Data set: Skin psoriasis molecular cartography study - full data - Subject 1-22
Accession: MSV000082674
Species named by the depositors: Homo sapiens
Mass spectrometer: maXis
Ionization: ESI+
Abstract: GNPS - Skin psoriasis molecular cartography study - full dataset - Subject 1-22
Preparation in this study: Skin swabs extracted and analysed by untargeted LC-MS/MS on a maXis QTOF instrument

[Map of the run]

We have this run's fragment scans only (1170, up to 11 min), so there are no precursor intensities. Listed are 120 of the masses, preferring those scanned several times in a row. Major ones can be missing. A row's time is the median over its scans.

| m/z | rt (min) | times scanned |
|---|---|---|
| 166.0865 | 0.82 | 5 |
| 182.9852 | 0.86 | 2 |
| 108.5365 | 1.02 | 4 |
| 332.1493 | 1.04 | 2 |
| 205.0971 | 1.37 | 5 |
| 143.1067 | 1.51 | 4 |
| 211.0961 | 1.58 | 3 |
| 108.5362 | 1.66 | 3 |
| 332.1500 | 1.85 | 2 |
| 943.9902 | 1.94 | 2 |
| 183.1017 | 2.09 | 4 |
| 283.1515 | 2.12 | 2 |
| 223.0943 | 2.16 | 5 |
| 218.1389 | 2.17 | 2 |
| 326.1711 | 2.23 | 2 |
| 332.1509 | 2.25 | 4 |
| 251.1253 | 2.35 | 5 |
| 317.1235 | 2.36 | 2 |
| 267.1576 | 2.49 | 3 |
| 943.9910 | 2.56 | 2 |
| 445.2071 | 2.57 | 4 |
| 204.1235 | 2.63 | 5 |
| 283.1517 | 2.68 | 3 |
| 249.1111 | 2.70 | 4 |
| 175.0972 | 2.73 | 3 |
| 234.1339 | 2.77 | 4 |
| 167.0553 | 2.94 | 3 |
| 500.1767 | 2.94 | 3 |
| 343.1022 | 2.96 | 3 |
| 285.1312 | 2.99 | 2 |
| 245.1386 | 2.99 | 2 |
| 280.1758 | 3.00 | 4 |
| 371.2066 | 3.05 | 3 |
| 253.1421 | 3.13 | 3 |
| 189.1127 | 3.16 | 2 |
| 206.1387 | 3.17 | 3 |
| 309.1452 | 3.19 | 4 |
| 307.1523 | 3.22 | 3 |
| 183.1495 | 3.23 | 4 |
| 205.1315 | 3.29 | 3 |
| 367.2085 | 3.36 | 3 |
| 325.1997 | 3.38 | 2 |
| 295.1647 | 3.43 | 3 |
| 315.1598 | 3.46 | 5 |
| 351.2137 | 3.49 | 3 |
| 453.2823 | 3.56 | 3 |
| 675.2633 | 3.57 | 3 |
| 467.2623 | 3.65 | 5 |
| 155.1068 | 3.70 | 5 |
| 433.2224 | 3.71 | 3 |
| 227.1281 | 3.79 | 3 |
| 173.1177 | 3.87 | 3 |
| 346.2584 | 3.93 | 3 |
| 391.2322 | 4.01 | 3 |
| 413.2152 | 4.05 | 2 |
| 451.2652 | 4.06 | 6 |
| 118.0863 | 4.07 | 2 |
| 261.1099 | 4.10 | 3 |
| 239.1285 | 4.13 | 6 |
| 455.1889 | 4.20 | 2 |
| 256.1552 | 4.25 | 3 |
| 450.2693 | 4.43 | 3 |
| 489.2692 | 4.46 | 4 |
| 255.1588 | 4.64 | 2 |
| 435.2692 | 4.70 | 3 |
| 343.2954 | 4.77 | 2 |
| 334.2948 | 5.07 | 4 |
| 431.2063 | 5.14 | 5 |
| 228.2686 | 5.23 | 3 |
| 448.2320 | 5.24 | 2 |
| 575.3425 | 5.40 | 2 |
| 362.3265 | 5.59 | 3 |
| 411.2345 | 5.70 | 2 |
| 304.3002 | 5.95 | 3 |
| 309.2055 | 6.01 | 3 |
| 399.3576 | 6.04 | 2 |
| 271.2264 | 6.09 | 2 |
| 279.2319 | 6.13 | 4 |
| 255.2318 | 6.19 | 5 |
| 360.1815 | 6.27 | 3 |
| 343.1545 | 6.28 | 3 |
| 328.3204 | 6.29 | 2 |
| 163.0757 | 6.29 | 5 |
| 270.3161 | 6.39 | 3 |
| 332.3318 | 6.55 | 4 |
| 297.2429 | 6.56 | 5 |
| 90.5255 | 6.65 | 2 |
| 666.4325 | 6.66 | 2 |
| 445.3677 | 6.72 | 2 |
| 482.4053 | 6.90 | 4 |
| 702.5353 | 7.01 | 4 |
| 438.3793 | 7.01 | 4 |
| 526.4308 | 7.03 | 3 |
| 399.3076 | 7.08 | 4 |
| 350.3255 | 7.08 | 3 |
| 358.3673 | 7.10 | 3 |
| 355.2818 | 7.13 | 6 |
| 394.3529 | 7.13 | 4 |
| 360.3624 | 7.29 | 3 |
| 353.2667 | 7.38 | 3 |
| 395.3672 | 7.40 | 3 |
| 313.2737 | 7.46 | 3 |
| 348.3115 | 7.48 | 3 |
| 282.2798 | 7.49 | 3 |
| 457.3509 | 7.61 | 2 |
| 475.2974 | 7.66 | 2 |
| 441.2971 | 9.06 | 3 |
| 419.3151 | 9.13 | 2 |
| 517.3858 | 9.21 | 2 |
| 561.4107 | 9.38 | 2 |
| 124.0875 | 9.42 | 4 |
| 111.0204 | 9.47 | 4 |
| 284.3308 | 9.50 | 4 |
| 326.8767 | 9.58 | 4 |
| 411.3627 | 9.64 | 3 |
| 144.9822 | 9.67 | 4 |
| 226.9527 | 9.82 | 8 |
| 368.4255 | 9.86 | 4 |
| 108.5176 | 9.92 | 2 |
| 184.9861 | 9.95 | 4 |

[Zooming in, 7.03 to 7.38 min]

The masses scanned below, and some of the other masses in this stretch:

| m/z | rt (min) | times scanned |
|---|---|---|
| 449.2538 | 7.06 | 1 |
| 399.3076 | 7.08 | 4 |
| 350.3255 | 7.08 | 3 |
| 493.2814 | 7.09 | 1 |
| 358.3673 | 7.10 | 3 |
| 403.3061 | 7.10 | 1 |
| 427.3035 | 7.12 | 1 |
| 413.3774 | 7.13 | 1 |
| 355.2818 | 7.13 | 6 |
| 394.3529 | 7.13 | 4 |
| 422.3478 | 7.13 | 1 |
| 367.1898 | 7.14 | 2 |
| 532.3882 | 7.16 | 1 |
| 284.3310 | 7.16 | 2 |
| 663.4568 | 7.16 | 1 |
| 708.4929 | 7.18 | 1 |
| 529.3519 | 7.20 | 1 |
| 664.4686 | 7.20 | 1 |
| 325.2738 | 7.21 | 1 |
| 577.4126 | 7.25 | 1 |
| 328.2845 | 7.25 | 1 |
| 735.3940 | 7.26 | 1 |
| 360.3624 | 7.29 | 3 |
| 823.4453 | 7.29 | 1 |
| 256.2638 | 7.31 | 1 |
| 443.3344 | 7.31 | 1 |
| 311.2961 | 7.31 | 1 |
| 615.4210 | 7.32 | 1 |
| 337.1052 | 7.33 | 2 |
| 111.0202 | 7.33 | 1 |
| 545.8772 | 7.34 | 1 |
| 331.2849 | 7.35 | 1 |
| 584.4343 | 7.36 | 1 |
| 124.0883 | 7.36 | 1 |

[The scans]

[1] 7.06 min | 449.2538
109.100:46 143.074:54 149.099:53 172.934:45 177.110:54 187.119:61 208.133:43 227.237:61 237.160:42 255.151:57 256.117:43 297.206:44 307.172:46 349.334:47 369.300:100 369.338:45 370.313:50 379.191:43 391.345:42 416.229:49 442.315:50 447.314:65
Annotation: Ion formula probably C20H42NaO7S+. This scan alone may not settle the call. Much of the strong signal is not assigned to this ion.

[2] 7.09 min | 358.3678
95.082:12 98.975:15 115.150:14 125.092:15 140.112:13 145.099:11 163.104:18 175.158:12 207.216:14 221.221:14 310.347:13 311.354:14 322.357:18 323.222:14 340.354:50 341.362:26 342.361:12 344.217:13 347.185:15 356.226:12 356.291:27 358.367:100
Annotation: Composition C22H48NO2+; not identified further.

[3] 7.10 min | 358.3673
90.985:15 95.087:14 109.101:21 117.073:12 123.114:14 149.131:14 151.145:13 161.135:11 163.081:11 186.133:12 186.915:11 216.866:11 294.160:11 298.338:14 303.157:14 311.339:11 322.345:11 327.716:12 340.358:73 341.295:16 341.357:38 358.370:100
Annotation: Composition C22H48NO2+; not identified further.

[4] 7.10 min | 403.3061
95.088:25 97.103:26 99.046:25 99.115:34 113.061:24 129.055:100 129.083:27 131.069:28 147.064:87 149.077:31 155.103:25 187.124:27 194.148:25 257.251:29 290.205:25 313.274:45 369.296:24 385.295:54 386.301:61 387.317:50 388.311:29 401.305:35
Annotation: Ion formula probably C22H43O6+. Much of the strong signal is not assigned to this ion.

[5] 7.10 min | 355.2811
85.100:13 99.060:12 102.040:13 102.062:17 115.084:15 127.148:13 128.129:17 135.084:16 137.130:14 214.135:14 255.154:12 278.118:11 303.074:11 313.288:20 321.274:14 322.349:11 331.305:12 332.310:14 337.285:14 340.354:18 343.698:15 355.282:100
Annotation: Ion formula probably C21H39O4+. This scan alone may not settle the call. Much of the strong signal is not assigned to this ion.

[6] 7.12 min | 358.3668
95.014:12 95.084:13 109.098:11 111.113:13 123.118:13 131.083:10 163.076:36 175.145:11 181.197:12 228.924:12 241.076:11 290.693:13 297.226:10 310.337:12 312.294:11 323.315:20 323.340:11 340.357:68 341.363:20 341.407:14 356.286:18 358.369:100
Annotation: Ion formula probably C22H48NO2+.

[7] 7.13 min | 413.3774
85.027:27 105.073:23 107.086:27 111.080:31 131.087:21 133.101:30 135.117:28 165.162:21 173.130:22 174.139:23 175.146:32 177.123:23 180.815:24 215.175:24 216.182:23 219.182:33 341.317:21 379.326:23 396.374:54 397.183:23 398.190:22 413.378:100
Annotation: Ion formula probably C29H49O+. Much of the strong signal is not assigned to this ion.

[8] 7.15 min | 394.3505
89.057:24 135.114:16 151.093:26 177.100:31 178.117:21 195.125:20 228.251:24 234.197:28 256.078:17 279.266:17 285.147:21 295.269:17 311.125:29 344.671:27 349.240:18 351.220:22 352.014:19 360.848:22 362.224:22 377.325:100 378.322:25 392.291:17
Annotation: Composition C21H48NO5+; not identified further. This scan alone may not settle the call. Much of the strong signal is not assigned to this ion.

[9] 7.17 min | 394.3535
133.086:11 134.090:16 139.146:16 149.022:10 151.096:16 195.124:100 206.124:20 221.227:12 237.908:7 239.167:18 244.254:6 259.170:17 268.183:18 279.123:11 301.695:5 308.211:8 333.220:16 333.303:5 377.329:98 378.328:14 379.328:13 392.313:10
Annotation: C21H48NO5+; most likely C21H44O5 as [M+NH4]+. No structure assigned. Class: Organooxygen compounds. This scan alone may not settle the call.
Chance of each structure for C21H44O5 [M+NH4]+:
2-[2-[2-(2-tridecoxyethoxy)ethoxy]ethoxy]ethanol, CCCCCCCCCCCCCOCCOCCOCCOCCO (0.21)
2-[2-[2-[2-(11-methyldodecoxy)ethoxy]ethoxy]ethoxy]ethanol, CC(C)CCCCCCCCCCOCCOCCOCCOCCO (0.09)
CCCCCCCCCC(C)CCOCCOCCOCCOCCO (in silico) (0.03)
other (0.67)
Peak formulas, by exact mass:
151.096 C6H15O4+
195.124 C8H19O5+
377.329 C21H45O5+ (loss of NH3)

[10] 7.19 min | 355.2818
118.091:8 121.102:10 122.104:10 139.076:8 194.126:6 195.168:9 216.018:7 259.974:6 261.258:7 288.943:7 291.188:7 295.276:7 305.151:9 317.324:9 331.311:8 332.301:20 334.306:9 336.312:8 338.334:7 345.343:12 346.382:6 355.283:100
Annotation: Ion formula probably C21H39O4+. This scan alone may not settle the call.

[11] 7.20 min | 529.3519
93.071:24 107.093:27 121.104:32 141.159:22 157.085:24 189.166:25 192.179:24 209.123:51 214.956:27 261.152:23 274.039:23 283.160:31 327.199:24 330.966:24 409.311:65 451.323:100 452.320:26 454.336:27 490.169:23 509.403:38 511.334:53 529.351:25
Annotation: Composition C32H49O6+; not identified further. This scan alone may not settle the call. Much of the strong signal is not assigned to this ion.

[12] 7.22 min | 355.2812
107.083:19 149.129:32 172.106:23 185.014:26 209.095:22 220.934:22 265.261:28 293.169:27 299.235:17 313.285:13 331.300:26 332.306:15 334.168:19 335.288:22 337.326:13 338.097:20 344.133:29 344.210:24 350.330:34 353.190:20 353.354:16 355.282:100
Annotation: Ion formula probably C21H39O4+. This scan alone may not settle the call. Much of the strong signal is not assigned to this ion.

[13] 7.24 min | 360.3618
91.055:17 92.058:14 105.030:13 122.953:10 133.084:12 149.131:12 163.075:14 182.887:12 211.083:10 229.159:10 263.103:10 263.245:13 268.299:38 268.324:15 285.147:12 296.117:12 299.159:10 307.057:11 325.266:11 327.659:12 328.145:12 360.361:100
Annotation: Tentatively Cetalkonium, CCCCCCCCCCCCCCCC[N+](C)(C)Cc1ccccc1 or a related isomer (C25H46N, [M]+). Much of the strong signal is not assigned to this ion.

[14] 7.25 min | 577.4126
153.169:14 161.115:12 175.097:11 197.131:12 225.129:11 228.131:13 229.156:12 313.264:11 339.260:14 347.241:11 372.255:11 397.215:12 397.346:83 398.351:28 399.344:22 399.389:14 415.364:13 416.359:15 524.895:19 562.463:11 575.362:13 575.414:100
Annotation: Ion formula probably C34H57O7+. This scan alone may not settle the call. Much of the strong signal is not assigned to this ion.

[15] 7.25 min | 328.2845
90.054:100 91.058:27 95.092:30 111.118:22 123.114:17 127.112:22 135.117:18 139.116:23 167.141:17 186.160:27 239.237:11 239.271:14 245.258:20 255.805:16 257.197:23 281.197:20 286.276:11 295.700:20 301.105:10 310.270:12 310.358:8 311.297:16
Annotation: C19H38NO3+; most likely C19H37NO3 as [M+H]+. No structure assigned.
Chance of each structure for C19H37NO3 [M+H]+:
Ala-C16:0, CCCCCCCCCCCCCCCC(=O)NC(C)C(=O)O (0.38)
other (0.62)
Peak formulas, by exact mass:
90.054 C3H8NO2+
111.118 C8H15+
127.112 C8H15O+
135.117 C10H15+
239.237 C16H31O+ (loss of C3H7NO2)
239.271 C17H35+ (loss of C2H3NO3)

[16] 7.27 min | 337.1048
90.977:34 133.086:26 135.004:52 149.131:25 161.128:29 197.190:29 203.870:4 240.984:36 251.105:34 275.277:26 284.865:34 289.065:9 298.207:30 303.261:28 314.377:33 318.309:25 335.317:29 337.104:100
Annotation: Ion formula probably C18H18NaO5+. Much of the strong signal is not assigned to this ion.

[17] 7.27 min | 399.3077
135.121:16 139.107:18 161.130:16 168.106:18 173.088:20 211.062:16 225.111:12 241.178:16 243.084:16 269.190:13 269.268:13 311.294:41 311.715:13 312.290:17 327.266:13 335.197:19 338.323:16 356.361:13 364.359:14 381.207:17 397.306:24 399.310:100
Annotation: Elutes with scan 9, and the two masses fit one molecule, C21H44O5, as [M+NH4]+ there and [M+Na]+ here. That would make the ion C21H44NaO5+.

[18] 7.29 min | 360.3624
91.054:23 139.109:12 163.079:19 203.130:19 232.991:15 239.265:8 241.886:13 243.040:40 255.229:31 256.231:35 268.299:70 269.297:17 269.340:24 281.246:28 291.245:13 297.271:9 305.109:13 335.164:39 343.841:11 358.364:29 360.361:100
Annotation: Tentatively Cetalkonium, CCCCCCCCCCCCCCCC[N+](C)(C)Cc1ccccc1 or a related isomer (C25H46N, [M]+). Much of the strong signal is not assigned to this ion.

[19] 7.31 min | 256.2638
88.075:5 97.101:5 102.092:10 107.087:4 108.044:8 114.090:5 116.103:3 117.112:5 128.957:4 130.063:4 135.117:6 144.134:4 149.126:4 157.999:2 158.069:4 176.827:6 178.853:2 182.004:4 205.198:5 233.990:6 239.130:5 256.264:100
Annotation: Ion formula probably C16H34NO+.

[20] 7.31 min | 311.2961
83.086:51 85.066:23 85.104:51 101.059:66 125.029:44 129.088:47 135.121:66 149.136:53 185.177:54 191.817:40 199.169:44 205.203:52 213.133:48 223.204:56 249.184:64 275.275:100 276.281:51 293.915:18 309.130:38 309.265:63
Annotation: Ion formula probably C20H39O2+. This scan alone may not settle the call.

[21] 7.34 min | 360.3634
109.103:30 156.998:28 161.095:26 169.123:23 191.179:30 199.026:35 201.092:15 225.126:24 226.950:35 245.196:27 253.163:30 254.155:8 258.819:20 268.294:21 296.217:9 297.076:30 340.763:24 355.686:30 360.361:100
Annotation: Composition C25H46N+; not identified further. This scan alone may not settle the call. Much of the strong signal is not assigned to this ion.

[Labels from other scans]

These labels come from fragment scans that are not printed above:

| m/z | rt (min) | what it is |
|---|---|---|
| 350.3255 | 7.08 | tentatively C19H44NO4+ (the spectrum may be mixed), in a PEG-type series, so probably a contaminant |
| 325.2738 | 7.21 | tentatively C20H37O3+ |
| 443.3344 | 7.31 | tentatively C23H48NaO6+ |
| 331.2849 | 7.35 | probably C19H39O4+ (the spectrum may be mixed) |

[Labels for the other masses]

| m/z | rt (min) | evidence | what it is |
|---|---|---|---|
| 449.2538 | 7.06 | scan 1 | tentatively C20H42NaO7S+ (the spectrum may be mixed) |
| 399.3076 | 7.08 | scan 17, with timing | probably [M+Na]+ of the molecule that gives 394.3529 (C21H44O5), in a PEG-type series, so probably a contaminant |
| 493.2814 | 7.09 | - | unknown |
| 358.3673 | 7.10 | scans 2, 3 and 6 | probably C22H48NO2+ |
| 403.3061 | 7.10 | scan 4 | tentatively C22H43O6+ (the spectrum may be mixed) |
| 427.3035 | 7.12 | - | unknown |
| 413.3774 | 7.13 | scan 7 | tentatively C29H49O+ (the spectrum may be mixed) |
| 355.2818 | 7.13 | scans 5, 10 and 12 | tentatively C21H39O4+ (the spectrum may be mixed) |
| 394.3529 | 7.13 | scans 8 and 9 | probably C21H44O5 [M+NH4]+, in a PEG-type series, so probably a contaminant |
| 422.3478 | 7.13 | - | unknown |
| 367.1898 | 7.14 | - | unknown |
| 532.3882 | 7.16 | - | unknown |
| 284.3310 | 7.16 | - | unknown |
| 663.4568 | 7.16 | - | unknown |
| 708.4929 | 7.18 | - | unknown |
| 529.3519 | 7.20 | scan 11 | probably C32H49O6+ (the spectrum may be mixed) |
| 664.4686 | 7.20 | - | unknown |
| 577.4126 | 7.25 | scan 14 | tentatively C34H57O7+ (the spectrum may be mixed) |
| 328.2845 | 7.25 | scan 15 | probably C19H37NO3 [M+H]+ |
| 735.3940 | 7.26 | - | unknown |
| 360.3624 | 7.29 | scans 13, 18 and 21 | tentatively Cetalkonium or an isomer, C25H46N [M]+ (the spectrum may be mixed), usually a lab contaminant |
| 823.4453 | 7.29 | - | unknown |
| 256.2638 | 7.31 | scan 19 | tentatively C16H34NO+ |
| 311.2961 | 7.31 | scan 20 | tentatively C20H39O2+ |
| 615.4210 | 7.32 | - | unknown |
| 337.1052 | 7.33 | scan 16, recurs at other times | tentatively C18H18NaO5+ (the spectrum may be mixed) (perhaps background, or a peak's tail) |
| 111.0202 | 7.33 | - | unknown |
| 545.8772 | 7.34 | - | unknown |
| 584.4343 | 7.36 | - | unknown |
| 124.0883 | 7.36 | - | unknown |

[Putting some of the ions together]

- At 7.13 min, 2 masses probably come from one molecule, C21H44O5, in a PEG-type series, so probably a contaminant: 394.3529 [M+NH4]+ and 399.3076 [M+Na]+.